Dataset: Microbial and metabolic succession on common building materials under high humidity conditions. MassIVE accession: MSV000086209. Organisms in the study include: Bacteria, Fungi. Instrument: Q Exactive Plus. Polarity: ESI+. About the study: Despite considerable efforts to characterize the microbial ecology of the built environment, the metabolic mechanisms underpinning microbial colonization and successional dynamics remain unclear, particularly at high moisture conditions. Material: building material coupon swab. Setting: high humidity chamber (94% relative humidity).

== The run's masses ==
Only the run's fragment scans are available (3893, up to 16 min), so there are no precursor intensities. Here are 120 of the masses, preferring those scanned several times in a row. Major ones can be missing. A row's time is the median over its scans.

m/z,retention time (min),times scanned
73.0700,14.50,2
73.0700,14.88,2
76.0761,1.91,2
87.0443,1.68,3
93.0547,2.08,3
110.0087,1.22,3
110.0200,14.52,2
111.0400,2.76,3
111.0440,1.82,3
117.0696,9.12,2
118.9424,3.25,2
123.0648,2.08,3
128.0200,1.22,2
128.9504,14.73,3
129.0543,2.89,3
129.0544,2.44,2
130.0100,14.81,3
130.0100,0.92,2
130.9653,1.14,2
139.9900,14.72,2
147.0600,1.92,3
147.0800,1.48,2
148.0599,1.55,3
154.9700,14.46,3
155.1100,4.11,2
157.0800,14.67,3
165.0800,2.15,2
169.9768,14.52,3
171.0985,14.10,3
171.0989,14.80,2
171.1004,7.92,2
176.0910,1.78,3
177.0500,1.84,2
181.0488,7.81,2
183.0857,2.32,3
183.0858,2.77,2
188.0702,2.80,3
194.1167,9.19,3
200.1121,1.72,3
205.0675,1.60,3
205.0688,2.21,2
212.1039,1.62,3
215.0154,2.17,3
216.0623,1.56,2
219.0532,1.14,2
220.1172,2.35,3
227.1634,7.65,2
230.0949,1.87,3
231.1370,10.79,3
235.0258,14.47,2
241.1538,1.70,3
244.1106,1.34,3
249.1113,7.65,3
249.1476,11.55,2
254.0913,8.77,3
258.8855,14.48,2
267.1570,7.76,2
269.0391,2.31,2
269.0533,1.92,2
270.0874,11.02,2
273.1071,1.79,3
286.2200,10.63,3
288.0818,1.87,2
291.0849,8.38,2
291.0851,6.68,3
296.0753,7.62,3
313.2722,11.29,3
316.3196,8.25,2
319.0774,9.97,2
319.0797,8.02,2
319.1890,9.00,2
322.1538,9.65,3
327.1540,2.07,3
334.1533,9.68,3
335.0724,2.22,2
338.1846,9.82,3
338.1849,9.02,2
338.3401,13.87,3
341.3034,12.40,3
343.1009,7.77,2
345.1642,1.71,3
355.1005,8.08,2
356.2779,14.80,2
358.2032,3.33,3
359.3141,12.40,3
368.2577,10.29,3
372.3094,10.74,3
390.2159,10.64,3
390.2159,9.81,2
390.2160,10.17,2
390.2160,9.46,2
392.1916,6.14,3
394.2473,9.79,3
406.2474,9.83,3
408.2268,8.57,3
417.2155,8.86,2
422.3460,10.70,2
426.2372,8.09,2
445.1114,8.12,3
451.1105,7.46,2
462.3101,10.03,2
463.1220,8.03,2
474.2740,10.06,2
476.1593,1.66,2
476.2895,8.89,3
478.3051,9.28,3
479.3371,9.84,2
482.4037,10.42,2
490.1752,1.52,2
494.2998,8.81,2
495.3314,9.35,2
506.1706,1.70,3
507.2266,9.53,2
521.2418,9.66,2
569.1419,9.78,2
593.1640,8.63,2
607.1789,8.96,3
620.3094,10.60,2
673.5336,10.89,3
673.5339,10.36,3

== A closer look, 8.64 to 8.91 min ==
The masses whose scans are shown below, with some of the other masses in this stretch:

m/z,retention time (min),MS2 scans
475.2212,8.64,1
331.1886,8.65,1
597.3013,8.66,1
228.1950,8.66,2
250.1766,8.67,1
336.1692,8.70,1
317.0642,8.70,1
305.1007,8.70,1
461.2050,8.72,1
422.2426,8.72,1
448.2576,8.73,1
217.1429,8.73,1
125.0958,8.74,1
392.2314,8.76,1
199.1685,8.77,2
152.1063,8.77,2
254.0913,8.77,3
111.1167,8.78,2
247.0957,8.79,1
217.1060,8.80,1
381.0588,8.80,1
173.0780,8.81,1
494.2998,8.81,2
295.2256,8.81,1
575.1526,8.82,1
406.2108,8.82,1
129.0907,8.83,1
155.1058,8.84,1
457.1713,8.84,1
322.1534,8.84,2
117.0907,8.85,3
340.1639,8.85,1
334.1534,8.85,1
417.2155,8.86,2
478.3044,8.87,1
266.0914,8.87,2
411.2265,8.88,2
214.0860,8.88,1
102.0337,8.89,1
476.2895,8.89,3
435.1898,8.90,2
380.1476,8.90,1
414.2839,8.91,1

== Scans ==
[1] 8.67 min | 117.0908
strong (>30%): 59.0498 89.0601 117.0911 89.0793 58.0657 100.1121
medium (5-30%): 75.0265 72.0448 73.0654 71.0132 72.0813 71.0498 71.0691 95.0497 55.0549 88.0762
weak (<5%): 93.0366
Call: Best ion formula, uncertain: C6H13O2+. Estimated probability 0.76.
Assigned peaks:
  m/z 117.0911 precursor
  m/z 89.0601 C4H9O2+
  m/z 73.0654 C4H9O+
  m/z 71.0498 C4H7O+
  m/z 59.0498 C3H7O+
  m/z 55.0549 C4H7+

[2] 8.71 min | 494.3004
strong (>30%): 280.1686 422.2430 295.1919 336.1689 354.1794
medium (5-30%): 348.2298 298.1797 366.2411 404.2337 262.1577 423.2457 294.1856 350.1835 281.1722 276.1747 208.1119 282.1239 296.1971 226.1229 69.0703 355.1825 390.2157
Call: Ion C29H40N3O4+, likely [M+H]+ of C29H39N3O4; structure open. Estimated probability 0.95.
Assigned peaks:
  m/z 422.2430 C25H32N3O3+
  m/z 404.2337 C25H30N3O2+
  m/z 390.2157 C24H28N3O2+
  m/z 366.2411 C24H32NO2+
  m/z 354.1794 C20H24N3O3+
  m/z 336.1689 C20H22N3O2+
  m/z 298.1797 C19H24NO2+
  m/z 295.1919 C20H25NO+•
  m/z 294.1856 C20H24NO+
  m/z 282.1239 C16H16N3O2+
  m/z 280.1686 C19H22NO+
  m/z 276.1747 C20H22N+
  m/z 262.1577 C19H20N+
  m/z 226.1229 C15H16NO+
  m/z 208.1119 C15H14N+
  m/z 69.0703 C5H9+

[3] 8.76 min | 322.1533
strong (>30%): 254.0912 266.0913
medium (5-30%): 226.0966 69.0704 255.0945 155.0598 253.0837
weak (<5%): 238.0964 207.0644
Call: Composition C19H20N3O2+; not identified further. May be an in-source fragment. Estimated probability 1.00.
Assigned peaks:
  m/z 266.0913 C15H12N3O2+
  m/z 254.0912 C14H12N3O2+
  m/z 238.0964 C14H12N3O+
  m/z 226.0966 C13H12N3O+
  m/z 155.0598 C10H7N2+
  m/z 69.0704 C5H9+

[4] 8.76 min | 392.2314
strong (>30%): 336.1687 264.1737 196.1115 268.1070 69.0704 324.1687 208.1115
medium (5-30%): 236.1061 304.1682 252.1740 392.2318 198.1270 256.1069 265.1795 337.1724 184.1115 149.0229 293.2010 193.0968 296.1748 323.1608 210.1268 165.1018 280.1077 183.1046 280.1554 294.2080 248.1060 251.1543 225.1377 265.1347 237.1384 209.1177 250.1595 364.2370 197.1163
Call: Ion C24H30N3O2+, likely [M+H]+ of C24H29N3O2; structure open. Estimated probability 0.98. Class: Carboxylic acids and derivatives.
Assigned peaks:
  m/z 392.2318 precursor
  m/z 364.2370 C23H30N3O+
  m/z 336.1687 C20H22N3O2+
  m/z 324.1687 C19H22N3O2+
  m/z 323.1608 C19H21N3O2+•
  m/z 304.1682 C21H22NO+
  m/z 296.1748 C18H22N3O+
  m/z 293.2010 C20H25N2+
  m/z 280.1077 C16H14N3O2+
  m/z 268.1070 C15H14N3O2+
  m/z 264.1737 C19H22N+
  m/z 256.1069 C14H14N3O2+
  m/z 252.1740 C18H22N+
  m/z 251.1543 C17H19N2+
  m/z 250.1595 C18H20N+
  m/z 248.1060 C17H14NO+
  m/z 237.1384 C16H17N2+
  m/z 236.1061 C16H14NO+
  m/z 225.1377 C15H17N2+
  m/z 210.1268 C15H16N+
  m/z 208.1115 C15H14N+
  m/z 198.1270 C14H16N+
  m/z 196.1115 C14H14N+
  m/z 193.0968 C10H13N2O2+
  m/z 184.1115 C13H14N+
  m/z 165.1018 C9H13N2O+
  m/z 69.0704 C5H9+
Possible structures for C24H29N3O2 [M+H]+ (probability):
  Neoechinulin D, C=CC(C)(C)c1[nH]c2cc(CC=C(C)C)ccc2c1C=C1N=C(O)C(C)N=C1O 7%
  isoechinulin A, C=CC(C)(C)c1[nH]c2ccc(CC=C(C)C)cc2c1C=C1NC(=O)C(C)NC1=O 6%
  variecolorin G, C=CC(C)(C)c1[nH]c2c(CC=C(C)C)cccc2c1C=C1N=C(O)C(C)N=C1O 3%
  other 84%

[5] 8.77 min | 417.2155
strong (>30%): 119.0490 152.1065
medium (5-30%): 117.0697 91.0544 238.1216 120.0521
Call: Ion C26H29N2O3+, likely [M+H]+ of C26H28N2O3; structure open. Estimated probability 1.00.
Assigned peaks:
  m/z 238.1216 C16H16NO+
  m/z 152.1065 C9H14NO+
  m/z 119.0490 C8H7O+
  m/z 117.0697 C9H9+
  m/z 91.0544 C7H7+
Possible structures for C26H28N2O3 [M+H]+ (probability):
  Cc1ccc(C(=O)NC(Cc2ccccc2)C(=O)NC(CO)Cc2ccccc2)cc1 25%
  Cc1cccc(C(=O)NC(Cc2ccccc2)C(=O)NC(CO)Cc2ccccc2)c1 19%
  other 56%

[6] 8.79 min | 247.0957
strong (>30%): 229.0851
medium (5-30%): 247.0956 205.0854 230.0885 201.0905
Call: Ion C14H15O4+, likely [M+H]+ of C14H14O4; structure open. Estimated probability 0.98.
Assigned peaks:
  m/z 247.0956 precursor
  m/z 229.0851 C14H13O3+
  m/z 205.0854 C12H13O3+
  m/z 201.0905 C13H13O2+
Possible structures for C14H14O4 [M+H]+ (probability):
  Torachrysone, COc1cc(O)c2c(O)c(C(C)=O)c(C)cc2c1 11%
  COc1cc(OC)c2c(O)c(C(C)=O)ccc2c1 (in silico) 9%
  1-(1-hydroxy-3,8-dimethoxynaphthalen-2-yl)ethanone, COc1cc2cccc(OC)c2c(O)c1C(C)=O 5%
  other 75%

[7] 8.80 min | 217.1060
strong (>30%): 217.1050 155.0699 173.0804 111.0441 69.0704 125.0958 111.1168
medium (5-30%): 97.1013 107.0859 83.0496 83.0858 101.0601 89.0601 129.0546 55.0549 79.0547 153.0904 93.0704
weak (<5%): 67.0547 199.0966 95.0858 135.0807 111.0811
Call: Mass differences fit C6H10O5 to 55.0549. Tentative formulas, best first: C10H17O5+, score 0.90. The first would be C10H16O5 as [M+H]+. If C10H17O5+: assigned product ions: 199.0966 C10H15O4+, 173.0804 C8H13O4+, 155.0699 C8H11O3+, 153.0904 C9H13O2+, 135.0807 C9H11O+, 129.0546 C6H9O3+, 125.0958 C8H13O+, 111.1168 C8H15+, 111.0811 C7H11O+, 111.0441 C6H7O2+, 107.0859 C8H11+, 101.0601 C5H9O2+, 97.1013 C7H13+, 95.0858 C7H11+, 93.0704 C7H9+, 89.0601 C4H9O2+, 83.0858 C6H11+, 83.0496 C5H7O+, 79.0547 C6H7+, 69.0704 C5H9+, 67.0547 C5H7+, 55.0549 C4H7+.

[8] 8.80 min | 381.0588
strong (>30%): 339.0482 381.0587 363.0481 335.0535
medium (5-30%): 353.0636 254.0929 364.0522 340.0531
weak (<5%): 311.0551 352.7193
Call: Ion C20H13O8+, likely [M+H]+ of C20H12O8; structure open. Estimated probability 0.85.
Assigned peaks:
  m/z 381.0587 precursor
  m/z 363.0481 C20H11O7+
  m/z 353.0636 C19H13O7+
  m/z 339.0482 C18H11O7+
  m/z 335.0535 C19H11O6+
  m/z 311.0551 C17H11O6+

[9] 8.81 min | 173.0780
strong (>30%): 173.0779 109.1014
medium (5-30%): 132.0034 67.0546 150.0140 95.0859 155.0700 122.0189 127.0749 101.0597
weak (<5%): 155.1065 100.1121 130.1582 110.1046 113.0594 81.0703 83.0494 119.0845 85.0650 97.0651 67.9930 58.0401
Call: Best ion formula, uncertain: C6H14NaO4+. The call may need more than this one scan.

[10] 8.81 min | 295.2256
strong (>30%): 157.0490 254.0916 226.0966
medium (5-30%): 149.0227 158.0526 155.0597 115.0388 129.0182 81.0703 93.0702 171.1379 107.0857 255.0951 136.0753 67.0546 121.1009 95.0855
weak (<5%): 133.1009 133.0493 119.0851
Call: Best ion formula, uncertain: C18H31O3+. Much of the strong signal is not assigned to this ion.

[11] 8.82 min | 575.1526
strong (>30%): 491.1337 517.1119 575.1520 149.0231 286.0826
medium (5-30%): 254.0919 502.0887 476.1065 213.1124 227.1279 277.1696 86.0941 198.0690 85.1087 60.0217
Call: Ion C31H27O11+, likely [M+H]+ of C31H26O11; structure open. Estimated probability 0.94. Class: Naphthopyrans.
Assigned peaks:
  m/z 575.1520 precursor
  m/z 517.1119 C28H21O10+
  m/z 502.0887 C27H18O10+•
  m/z 491.1337 C27H23O9+
  m/z 286.0826 C16H14O5+•
  m/z 213.1124 C11H17O4+
  m/z 149.0231 C8H5O3+
Possible structures for C31H26O11 [M+H]+ (probability):
  Aurasperone F, COc1cc(OC)c2c(O)c3c(=O)cc(C)oc3c(-c3c(O)cc4cc5c(c(O)c4c3OC)C(=O)CC(C)(O)O5)c2c1 12%
  Teratopyrone B, COc1cc(OC)c2c(O)c3c(=O)cc(C)oc3c(-c3c(OC)cc4cc5c(c(O)c4c3O)C(=O)CC(C)(O)O5)c2c1 5%
  COc1cc(OC)c2c(O)c3c(c(-c4c(O)cc5cc(O)c6c(=O)cc(C)oc6c5c4OC)c2c1)OC(C)(O)CC3=O 5%
  Nigerasperone C, COc1cc(OC)c2c(O)c3c(c(-c4c(OC)c5c(O)c6c(O)cc(C)oc6cc5cc4=O)c2c1)OC(C)(O)CC3=O 5%
  other 73%

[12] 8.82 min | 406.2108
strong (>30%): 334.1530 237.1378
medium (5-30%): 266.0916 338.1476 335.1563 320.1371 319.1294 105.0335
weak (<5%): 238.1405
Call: Ion C24H28N3O3+, likely [M+H]+ of C24H27N3O3; structure open. Estimated probability 0.98. Class: Indoles and derivatives.
Assigned peaks:
  m/z 338.1476 C19H20N3O3+
  m/z 334.1530 C20H20N3O2+
  m/z 320.1371 C19H18N3O2+
  m/z 266.0916 C15H12N3O2+
  m/z 237.1378 C16H17N2+
  m/z 105.0335 C7H5O+

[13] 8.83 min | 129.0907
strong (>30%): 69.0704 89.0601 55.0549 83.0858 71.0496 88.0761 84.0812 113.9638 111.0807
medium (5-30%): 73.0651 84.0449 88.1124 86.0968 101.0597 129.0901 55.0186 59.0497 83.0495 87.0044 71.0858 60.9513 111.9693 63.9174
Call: Mass differences fit H2O to 111.0807, C2H4 to 101.0597, CH2O2 to 83.0858, C2H4O2 to 69.0704. Low-mass fragments fit 111.0807 C7H11O+, 101.0597 C5H9O2+, 89.0601 C4H9O2+, 88.0761 C4H10NO+, 84.0812 C5H10N+, 84.0449 C4H6NO+, 83.0858 C6H11+, 83.0495 C5H7O+, 73.0651 C4H9O+, 71.0858 C5H11+, 71.0496 C4H7O+, 69.0704 C5H9+, 59.0497 C3H7O+, 55.0549 C4H7+, 55.0186 C3H3O+.

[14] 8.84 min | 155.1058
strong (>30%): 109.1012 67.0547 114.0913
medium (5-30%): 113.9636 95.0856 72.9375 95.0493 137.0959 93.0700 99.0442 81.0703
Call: Ion C9H15O2+, likely [M+H]+ of C9H14O2; structure open. Estimated probability 0.90.
Assigned peaks:
  m/z 137.0959 C9H13O+
  m/z 109.1012 C8H13+
  m/z 99.0442 C5H7O2+
  m/z 95.0856 C7H11+
  m/z 95.0493 C6H7O+
  m/z 93.0700 C7H9+
  m/z 81.0703 C6H9+
  m/z 67.0547 C5H7+
Possible structures for C9H14O2 [M+H]+ (probability):
  5-pent-1-enyloxolan-2-one, CCCC=CC1CCC(=O)O1 14%
  other 86%

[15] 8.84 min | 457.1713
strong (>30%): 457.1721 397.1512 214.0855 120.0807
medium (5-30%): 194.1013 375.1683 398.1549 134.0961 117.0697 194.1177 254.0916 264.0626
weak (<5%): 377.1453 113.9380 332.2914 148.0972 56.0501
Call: Ion C25H26N2NaO5+, likely [M+Na]+ of C25H26N2O5; structure open. Estimated probability 0.90. Class: Carboxylic acids and derivatives. Another ion of the same compound would help confirm this.
Assigned peaks:
  m/z 457.1721 precursor
  m/z 397.1512 C23H22N2NaO3+
  m/z 377.1453 C20H22N2NaO4+
  m/z 264.0626 C14H11NNaO3+
  m/z 254.0916 C14H15NaO3+•
  m/z 214.0855 C13H12NO2+
  m/z 194.1177 C11H16NO2+
  m/z 194.1013 C7H16NO5+
  m/z 148.0972 C6H14NO3+
  m/z 134.0961 C9H12N+
  m/z 120.0807 C8H10N+
  m/z 117.0697 C9H9+
  m/z 56.0501 C3H6N+

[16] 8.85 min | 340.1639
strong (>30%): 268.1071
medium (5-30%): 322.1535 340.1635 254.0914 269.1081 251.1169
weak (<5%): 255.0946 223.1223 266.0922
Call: Best ion formula, uncertain: C19H22N3O3+. Estimated probability 0.83.
Assigned peaks:
  m/z 340.1635 precursor
  m/z 322.1535 C19H20N3O2+
  m/z 268.1071 C15H14N3O2+
  m/z 266.0922 C15H12N3O2+
  m/z 254.0914 C14H12N3O2+
  m/z 251.1169 C16H15N2O+
  m/z 223.1223 C15H15N2+

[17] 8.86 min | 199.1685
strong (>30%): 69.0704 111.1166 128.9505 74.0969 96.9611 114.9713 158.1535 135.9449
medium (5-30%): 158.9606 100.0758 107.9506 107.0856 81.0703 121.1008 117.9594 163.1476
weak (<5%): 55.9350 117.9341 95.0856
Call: Ion C12H23O2+, likely [M+H]+ of C12H22O2; structure open. Much of the strong signal is not assigned to this ion.

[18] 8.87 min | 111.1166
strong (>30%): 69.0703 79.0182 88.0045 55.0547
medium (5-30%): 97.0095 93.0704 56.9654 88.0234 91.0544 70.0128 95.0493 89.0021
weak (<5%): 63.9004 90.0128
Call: Composition C8H15+; not identified further.

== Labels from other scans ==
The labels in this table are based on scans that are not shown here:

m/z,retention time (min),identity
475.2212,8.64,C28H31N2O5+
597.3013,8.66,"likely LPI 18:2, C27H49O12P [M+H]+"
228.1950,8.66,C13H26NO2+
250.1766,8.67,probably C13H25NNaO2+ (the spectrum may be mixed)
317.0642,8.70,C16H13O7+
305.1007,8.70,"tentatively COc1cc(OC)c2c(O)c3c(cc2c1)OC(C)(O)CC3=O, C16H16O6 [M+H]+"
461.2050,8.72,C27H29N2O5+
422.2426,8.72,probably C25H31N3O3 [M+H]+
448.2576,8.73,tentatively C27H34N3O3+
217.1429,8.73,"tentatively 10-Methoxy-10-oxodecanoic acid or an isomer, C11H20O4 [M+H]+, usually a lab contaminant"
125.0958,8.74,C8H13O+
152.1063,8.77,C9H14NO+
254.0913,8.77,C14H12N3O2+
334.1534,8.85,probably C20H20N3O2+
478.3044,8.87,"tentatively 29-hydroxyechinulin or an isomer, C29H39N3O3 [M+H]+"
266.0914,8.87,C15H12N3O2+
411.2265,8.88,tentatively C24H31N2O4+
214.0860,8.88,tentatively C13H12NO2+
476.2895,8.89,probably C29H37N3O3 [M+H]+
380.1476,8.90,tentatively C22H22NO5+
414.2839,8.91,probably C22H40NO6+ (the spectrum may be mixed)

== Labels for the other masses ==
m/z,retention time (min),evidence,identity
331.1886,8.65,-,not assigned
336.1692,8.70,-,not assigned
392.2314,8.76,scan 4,probably C24H29N3O2 [M+H]+
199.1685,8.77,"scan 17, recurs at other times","probably C12H22O2 [M+H]+ (the spectrum may be mixed) (perhaps background, or a peak's tail)"
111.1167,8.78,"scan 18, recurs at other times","probably C8H15+ (perhaps background, or a peak's tail)"
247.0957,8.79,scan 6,probably C14H14O4 [M+H]+
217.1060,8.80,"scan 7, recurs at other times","not assigned (perhaps background, or a peak's tail)"
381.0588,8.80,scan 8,probably C20H12O8 [M+H]+
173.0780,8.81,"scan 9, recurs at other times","tentatively C6H14NaO4+ (perhaps background, or a peak's tail)"
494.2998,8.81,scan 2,probably C29H39N3O4 [M+H]+
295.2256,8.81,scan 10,tentatively C18H31O3+ (the spectrum may be mixed)
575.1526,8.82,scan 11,probably C31H26O11 [M+H]+
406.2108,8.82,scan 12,probably C24H27N3O3 [M+H]+
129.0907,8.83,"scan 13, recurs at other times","not assigned (perhaps background, or a peak's tail)"
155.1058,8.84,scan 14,probably C9H14O2 [M+H]+
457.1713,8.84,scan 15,probably C25H26N2O5 [M+Na]+
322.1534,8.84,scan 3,C19H20N3O2+
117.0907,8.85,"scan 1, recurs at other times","tentatively C6H13O2+ (perhaps background, or a peak's tail)"
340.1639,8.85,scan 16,tentatively C19H22N3O3+
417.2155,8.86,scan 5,probably C26H28N2O3 [M+H]+
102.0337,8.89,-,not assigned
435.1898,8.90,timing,probably [M+H]+ of the molecule that gives 457.1713 (C25H26N2O5)

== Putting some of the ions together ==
- At 8.84 min, 2 masses probably come from one molecule, C25H26N2O5: 457.1713 [M+Na]+ and 435.1898 [M+H]+.